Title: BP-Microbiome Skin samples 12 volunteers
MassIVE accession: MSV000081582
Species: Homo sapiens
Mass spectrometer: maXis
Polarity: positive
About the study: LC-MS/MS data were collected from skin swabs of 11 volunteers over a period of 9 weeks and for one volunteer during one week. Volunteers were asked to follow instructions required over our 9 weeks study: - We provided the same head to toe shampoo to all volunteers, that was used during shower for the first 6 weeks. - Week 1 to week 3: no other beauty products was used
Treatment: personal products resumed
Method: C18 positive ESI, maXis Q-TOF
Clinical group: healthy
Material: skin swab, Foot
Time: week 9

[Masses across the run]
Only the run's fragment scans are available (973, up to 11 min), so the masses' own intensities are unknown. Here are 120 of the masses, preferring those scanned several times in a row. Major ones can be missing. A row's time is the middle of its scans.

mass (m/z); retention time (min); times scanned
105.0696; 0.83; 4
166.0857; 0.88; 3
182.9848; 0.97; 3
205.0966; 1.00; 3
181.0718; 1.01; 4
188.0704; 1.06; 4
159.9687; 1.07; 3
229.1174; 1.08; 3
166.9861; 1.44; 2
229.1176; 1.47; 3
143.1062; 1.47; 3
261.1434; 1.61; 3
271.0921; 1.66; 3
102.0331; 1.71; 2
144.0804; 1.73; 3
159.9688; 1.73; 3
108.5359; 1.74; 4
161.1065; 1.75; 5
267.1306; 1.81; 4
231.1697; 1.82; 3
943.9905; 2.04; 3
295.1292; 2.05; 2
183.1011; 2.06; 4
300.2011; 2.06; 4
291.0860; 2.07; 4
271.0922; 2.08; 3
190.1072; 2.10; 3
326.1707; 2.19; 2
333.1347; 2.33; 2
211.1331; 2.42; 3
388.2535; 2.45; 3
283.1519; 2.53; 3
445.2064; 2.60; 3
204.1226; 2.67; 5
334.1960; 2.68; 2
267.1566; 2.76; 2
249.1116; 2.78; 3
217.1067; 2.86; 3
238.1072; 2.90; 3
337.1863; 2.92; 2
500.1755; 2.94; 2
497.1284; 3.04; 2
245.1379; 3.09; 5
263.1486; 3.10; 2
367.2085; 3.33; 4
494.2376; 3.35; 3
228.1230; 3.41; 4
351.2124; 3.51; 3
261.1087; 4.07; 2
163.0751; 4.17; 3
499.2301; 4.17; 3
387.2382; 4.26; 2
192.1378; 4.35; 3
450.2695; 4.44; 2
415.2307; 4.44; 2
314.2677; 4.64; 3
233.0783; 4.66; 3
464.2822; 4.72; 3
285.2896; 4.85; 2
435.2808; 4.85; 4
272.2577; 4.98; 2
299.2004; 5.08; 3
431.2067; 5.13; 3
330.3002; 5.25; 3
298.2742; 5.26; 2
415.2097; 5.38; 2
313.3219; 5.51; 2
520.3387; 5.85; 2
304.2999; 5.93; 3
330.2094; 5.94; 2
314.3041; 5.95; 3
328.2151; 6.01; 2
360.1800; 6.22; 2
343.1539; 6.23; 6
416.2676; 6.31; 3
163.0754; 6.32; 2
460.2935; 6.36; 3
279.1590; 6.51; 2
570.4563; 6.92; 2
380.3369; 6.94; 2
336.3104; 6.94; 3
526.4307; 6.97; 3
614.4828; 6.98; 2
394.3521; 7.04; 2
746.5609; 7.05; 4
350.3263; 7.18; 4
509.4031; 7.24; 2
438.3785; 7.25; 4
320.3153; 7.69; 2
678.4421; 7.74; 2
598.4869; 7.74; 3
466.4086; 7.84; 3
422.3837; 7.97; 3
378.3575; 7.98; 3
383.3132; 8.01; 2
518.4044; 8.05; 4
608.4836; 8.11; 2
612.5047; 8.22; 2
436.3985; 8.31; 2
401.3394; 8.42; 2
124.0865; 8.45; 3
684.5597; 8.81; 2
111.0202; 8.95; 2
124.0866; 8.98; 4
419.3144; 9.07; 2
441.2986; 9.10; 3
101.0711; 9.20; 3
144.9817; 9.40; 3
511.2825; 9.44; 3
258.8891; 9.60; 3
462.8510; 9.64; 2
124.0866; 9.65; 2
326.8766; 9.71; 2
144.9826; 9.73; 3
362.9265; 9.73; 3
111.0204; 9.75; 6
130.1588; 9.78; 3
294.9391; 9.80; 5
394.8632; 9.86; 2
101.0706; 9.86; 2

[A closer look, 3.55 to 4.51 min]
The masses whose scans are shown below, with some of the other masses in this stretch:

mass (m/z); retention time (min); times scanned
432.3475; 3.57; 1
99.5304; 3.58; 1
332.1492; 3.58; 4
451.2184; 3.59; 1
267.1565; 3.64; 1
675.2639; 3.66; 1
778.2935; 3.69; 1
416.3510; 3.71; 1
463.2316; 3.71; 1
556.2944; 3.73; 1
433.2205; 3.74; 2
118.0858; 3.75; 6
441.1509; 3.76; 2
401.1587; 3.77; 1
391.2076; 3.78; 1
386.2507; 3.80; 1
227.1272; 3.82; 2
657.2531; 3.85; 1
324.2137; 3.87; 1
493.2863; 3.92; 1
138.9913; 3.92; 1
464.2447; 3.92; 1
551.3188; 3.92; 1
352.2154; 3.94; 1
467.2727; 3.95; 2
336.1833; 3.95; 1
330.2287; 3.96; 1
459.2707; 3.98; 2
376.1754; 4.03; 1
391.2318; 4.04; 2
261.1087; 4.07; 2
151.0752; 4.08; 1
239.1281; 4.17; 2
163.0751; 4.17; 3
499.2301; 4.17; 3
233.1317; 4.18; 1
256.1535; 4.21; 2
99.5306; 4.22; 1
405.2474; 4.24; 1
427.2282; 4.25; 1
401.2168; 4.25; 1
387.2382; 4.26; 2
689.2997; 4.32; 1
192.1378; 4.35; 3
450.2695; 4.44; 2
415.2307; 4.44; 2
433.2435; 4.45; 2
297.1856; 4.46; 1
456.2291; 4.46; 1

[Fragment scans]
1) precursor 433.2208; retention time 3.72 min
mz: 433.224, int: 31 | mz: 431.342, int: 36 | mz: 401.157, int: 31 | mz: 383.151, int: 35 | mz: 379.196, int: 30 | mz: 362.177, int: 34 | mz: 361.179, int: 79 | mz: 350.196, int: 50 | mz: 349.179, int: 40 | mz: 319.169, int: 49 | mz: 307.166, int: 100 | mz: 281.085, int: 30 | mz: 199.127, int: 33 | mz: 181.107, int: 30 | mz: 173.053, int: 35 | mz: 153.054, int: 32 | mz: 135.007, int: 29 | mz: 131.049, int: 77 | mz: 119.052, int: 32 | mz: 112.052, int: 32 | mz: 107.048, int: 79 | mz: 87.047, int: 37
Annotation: Best ion formula, uncertain: C24H33O7+. A better scan would help confirm this.
Chance of each structure for C24H32O7 [M+H]+:
- CCOC(=O)OC1(C(=O)CO)CCC2C3CCC4=CC(=O)C=CC4(C)C3C(O)CC21C 0.18
- CCOC(=O)OCC(=O)C1(O)CCC2C3CCC4=CC(=O)C=CC4(C)C3C(O)CC21C 0.09
- CCOC(=O)OC1(C(=O)OC)CCC2C3CCC4=CC(=O)C=CC4(C)C3C(O)CC21C 0.03
- other 0.70
Peak assignments:
- 107.048 = C7H7O+
- 131.049 = C9H7O+
- 153.054 = C8H9O3+
- 181.107 = C7H17O5+
- 307.166 = C21H23O2+
- 319.169 = C22H23O2+
- 349.179 = C23H25O3+
- 361.179 = C24H25O3+
- 433.224 = precursor

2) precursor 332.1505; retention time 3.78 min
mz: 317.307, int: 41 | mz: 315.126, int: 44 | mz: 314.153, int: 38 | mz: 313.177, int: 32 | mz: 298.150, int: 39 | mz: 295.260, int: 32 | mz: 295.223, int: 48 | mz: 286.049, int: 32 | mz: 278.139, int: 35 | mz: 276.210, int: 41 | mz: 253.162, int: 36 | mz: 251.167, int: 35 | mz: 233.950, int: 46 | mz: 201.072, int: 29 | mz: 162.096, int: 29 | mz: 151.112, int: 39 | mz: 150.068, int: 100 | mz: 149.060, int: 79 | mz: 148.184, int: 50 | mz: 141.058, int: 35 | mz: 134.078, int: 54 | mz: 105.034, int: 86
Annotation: Best ion formula, uncertain: C18H22NO5+. A better scan would help confirm this. Some main peaks are unassigned, so the spectrum may be mixed.

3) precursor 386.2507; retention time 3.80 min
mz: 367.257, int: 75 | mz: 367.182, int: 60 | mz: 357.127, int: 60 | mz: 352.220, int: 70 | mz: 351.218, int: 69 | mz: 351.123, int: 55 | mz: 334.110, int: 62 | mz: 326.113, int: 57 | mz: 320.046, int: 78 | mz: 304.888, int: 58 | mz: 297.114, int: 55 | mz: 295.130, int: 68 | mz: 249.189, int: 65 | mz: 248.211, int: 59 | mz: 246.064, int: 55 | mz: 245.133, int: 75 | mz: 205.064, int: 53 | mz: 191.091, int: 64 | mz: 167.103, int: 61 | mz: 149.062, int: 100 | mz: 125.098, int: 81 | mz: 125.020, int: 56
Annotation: Best ion formula, uncertain: C20H36NO6+. A better scan would help confirm this. Some main peaks are unassigned, so the spectrum may be mixed.

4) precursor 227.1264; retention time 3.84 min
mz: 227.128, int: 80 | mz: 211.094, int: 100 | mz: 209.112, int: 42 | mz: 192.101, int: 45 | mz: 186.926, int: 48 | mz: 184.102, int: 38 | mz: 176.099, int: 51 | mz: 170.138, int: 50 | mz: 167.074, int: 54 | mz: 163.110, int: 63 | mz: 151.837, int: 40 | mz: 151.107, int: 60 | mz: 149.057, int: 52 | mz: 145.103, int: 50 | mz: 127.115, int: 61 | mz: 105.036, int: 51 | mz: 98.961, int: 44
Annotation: Ion formula C12H19O4+; adduct and structure open. A better scan would help confirm this. Some main peaks are unassigned, so the spectrum may be mixed.

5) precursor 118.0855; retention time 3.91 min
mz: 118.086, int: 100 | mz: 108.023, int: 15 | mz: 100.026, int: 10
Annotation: Ion formula C5H12NO2+; adduct and structure open. A better scan would help confirm this.

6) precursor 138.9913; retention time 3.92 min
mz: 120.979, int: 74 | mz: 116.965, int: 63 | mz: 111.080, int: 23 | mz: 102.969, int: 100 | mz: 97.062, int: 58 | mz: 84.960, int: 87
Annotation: Likely inorganic or metal-containing ion.

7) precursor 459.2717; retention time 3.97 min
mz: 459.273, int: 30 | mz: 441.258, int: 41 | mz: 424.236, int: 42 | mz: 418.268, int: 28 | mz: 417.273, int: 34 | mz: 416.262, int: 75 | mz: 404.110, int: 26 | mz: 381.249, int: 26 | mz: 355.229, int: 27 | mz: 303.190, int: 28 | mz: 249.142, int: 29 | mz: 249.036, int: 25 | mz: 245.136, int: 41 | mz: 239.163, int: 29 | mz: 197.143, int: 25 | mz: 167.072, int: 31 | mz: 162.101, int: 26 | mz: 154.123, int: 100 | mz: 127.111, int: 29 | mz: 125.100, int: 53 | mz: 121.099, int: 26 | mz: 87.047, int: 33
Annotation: Precursor loses H2O to 441.258, H2O + NH3 to 424.236, HNCO to 416.262.

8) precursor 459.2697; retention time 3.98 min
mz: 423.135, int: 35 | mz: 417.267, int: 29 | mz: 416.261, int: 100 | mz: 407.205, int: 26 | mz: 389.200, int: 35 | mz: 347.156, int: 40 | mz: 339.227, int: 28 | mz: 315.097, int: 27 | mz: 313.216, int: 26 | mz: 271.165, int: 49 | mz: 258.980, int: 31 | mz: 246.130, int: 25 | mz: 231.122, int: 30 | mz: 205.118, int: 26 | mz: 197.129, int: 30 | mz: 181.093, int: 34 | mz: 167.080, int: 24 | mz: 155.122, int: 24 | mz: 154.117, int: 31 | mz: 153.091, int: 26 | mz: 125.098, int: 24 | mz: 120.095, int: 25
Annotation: Precursor loses HNCO to 416.261.

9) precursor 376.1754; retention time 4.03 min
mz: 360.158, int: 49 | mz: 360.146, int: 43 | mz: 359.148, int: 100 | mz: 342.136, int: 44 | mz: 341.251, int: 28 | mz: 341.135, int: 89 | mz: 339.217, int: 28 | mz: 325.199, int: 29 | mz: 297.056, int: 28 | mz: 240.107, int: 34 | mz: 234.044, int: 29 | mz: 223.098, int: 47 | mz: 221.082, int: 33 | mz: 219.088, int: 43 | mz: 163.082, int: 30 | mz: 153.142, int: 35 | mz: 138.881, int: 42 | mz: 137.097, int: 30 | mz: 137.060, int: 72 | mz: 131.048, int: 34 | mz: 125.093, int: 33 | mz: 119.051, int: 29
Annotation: Best ion formula, uncertain: C20H26NO6+.

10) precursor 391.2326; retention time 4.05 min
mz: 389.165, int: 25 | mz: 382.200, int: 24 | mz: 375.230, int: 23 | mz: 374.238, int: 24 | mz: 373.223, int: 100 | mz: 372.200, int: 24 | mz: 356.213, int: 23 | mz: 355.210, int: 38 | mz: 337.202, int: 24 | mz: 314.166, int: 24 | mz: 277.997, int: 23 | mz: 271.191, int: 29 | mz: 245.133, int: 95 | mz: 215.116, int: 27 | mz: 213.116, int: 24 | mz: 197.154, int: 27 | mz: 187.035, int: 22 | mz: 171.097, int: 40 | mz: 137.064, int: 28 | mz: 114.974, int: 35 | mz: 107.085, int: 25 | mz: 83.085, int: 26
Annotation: Best ion formula, uncertain: C20H33F2O5+. A better scan would help confirm this.

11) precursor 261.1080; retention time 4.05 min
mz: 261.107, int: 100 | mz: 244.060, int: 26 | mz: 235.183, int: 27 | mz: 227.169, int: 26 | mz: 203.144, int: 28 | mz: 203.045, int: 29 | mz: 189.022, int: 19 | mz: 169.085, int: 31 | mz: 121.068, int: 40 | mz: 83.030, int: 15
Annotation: Best ion formula, uncertain: C13H18NaO4+. A better scan would help confirm this. Some main peaks are unassigned, so the spectrum may be mixed.

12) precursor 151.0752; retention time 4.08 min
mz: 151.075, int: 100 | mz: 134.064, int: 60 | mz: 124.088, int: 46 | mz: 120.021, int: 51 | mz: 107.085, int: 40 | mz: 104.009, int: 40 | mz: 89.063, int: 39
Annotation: Best ion formula, uncertain: C9H11O2+.

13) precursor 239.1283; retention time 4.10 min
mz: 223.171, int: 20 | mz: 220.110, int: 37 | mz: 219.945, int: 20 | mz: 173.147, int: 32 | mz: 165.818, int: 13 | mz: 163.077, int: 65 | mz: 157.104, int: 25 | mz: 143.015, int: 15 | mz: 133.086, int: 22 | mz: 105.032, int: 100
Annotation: Ion formula C13H19O4+; adduct and structure open. A better scan would help confirm this.

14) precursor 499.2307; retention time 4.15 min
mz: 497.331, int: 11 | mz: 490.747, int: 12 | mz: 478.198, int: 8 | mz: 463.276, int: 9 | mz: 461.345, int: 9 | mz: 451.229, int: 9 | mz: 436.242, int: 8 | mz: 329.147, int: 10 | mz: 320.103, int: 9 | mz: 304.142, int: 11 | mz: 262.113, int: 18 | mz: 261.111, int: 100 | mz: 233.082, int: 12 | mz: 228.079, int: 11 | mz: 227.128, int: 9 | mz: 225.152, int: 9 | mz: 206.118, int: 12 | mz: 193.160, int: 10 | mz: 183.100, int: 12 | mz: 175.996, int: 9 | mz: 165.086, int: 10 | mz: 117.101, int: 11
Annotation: Best ion formula, uncertain: C26H36NaO8+. This ion alone may not settle the call.
Peak assignments:
- 227.128 = C12H19O4+
- 233.082 = C13H13O4+

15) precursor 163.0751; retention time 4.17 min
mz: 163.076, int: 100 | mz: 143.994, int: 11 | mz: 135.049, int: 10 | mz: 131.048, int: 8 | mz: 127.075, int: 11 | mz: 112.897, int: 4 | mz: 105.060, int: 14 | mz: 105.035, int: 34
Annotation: Best ion formula, uncertain: C10H11O2+.

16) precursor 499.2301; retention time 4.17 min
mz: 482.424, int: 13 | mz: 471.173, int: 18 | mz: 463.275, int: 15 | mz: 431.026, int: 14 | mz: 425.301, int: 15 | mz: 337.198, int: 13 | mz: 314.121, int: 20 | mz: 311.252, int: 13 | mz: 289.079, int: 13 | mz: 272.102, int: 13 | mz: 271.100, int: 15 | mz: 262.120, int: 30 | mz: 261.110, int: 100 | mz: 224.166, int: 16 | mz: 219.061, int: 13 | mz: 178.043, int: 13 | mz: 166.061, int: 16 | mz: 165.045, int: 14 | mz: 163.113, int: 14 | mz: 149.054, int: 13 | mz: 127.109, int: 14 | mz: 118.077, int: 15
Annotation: Ion formula C26H36NaO8+; adduct and structure open. This ion alone may not settle the call. Some main peaks are unassigned, so the spectrum may be mixed.

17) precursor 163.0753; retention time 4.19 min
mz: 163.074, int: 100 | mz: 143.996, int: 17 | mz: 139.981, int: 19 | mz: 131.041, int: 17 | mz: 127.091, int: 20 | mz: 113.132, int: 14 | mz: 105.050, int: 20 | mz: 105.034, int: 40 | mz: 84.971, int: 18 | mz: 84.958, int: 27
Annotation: Best ion formula, uncertain: C10H11O2+. Possibly formed in the source.

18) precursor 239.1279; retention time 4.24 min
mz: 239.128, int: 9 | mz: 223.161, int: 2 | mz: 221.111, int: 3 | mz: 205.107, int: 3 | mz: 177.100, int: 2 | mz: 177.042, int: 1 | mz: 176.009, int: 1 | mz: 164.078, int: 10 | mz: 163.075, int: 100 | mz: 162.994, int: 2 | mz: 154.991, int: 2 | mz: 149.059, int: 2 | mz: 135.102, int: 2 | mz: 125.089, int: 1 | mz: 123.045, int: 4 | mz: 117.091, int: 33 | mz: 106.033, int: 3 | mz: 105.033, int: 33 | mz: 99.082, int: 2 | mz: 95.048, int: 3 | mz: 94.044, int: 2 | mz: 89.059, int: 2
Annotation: C13H19O4+; most likely C13H18O4 as [M+H]+. No structure assigned.
Peak assignments:
- 105.033 = C7H5O+
- 117.091 = C6H13O2+
- 123.045 = C7H7O2+
- 163.075 = C10H11O2+
- 239.128 = precursor

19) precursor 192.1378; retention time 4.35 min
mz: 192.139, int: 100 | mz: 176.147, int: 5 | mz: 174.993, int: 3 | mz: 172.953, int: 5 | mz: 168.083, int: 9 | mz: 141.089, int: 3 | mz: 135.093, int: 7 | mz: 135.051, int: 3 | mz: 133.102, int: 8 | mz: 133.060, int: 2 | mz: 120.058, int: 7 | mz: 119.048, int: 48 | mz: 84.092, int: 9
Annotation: Best ion formula, uncertain: C12H18NO+. Class: Benzene and substituted derivatives.
Peak assignments:
- 119.048 = C8H7O+
- 133.102 = C10H13+
- 192.139 = precursor

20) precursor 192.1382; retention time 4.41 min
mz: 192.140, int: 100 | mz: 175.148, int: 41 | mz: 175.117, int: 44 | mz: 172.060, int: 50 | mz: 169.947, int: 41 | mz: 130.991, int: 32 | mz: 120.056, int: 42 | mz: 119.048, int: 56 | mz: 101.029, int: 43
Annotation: Best ion formula, uncertain: C12H18NO+. Some main peaks are unassigned, so the spectrum may be mixed.

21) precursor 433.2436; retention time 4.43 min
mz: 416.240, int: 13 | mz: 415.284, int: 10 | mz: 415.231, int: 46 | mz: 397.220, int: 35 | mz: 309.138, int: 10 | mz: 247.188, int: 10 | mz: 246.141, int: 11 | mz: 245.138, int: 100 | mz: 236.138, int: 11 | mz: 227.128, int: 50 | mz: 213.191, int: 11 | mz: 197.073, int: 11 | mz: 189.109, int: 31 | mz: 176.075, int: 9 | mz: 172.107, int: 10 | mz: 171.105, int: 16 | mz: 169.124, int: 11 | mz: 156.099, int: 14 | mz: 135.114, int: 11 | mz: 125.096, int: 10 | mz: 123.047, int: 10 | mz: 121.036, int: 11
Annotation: Best ion formula, uncertain: C21H37O9+.
Peak assignments:
- 125.096 = C8H13O+
- 169.124 = C10H17O2+
- 227.128 = C12H19O4+
- 245.138 = C12H21O5+
- 247.188 = C13H27O4+
- 397.220 = C21H33O7+
- 415.231 = C21H35O8+

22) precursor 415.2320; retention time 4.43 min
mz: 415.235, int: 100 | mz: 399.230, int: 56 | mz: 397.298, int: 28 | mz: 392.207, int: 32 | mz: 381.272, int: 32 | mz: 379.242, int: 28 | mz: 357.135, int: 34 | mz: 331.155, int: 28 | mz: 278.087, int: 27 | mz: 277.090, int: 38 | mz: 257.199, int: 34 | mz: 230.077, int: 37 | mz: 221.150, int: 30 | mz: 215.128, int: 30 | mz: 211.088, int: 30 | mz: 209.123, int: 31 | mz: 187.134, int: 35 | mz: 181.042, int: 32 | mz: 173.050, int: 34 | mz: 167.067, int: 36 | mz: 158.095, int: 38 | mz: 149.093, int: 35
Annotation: Ion formula C21H35O8+; adduct and structure open. Possibly formed in the source. Some main peaks are unassigned, so the spectrum may be mixed.

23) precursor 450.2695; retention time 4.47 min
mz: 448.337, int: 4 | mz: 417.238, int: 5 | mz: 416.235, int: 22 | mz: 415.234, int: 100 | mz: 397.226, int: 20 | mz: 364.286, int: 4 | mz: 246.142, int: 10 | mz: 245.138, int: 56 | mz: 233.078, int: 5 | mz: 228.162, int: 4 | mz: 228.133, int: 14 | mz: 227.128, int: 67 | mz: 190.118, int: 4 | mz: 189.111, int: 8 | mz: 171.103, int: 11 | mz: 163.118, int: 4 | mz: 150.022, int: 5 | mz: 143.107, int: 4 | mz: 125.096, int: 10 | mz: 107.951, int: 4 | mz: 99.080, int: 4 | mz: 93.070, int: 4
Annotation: Best ion formula, uncertain: C21H40NO9+.
Peak assignments:
- 125.096 = C8H13O+
- 171.103 = C9H15O3+
- 189.111 = C9H17O4+
- 227.128 = C12H19O4+
- 245.138 = C12H21O5+
- 415.234 = C21H35O8+

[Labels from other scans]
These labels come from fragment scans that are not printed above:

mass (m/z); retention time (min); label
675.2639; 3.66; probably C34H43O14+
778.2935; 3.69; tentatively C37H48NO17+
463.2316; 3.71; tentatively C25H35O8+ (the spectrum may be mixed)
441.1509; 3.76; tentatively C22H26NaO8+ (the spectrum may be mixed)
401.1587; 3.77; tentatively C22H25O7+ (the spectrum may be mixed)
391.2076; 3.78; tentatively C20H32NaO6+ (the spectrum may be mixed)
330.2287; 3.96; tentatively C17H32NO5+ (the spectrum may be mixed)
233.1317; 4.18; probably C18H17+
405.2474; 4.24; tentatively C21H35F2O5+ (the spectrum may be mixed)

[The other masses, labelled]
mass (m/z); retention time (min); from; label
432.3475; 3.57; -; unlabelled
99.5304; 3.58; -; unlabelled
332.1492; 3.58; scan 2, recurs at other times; tentatively C18H22NO5+ (the spectrum may be mixed) (perhaps background, or a peak's tail)
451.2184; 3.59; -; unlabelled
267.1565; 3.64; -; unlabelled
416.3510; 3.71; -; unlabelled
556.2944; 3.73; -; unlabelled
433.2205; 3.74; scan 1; tentatively C24H33O7+
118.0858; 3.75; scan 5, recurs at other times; probably C5H12NO2+ (perhaps background, or a peak's tail)
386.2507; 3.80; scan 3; tentatively C20H36NO6+ (the spectrum may be mixed)
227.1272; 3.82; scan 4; probably C12H19O4+ (the spectrum may be mixed)
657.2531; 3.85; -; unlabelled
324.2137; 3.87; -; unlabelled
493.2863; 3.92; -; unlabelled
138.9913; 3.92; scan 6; probably an inorganic or metal-containing ion
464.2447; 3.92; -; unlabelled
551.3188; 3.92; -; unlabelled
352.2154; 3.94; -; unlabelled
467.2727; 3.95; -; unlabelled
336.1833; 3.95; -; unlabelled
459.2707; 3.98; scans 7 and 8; unlabelled
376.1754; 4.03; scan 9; tentatively C20H26NO6+
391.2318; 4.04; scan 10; tentatively C20H33F2O5+
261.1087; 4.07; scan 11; tentatively C13H18NaO4+ (the spectrum may be mixed)
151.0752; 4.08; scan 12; tentatively C9H11O2+
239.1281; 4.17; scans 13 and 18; probably C13H18O4 [M+H]+
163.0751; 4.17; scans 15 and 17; tentatively C10H11O2+
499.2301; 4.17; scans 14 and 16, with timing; probably [2M+Na]+ of the molecule that gives 239.1281 (C13H18O4)
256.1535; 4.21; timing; probably [M+NH4]+ of the molecule that gives 239.1281 (C13H18O4)
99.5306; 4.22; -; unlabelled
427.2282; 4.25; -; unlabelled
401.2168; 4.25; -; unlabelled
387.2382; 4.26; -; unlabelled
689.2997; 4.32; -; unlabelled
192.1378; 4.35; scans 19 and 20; tentatively C12H18NO+
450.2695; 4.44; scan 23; tentatively C21H40NO9+
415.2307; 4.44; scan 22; probably C21H35O8+ (the spectrum may be mixed)
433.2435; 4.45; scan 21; tentatively C21H37O9+
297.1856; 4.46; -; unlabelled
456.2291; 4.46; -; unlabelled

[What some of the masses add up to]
- At 4.17 min, 3 masses probably come from one molecule, C13H18O4: 239.1281 [M+H]+, 256.1535 [M+NH4]+ and 499.2301 [2M+Na]+.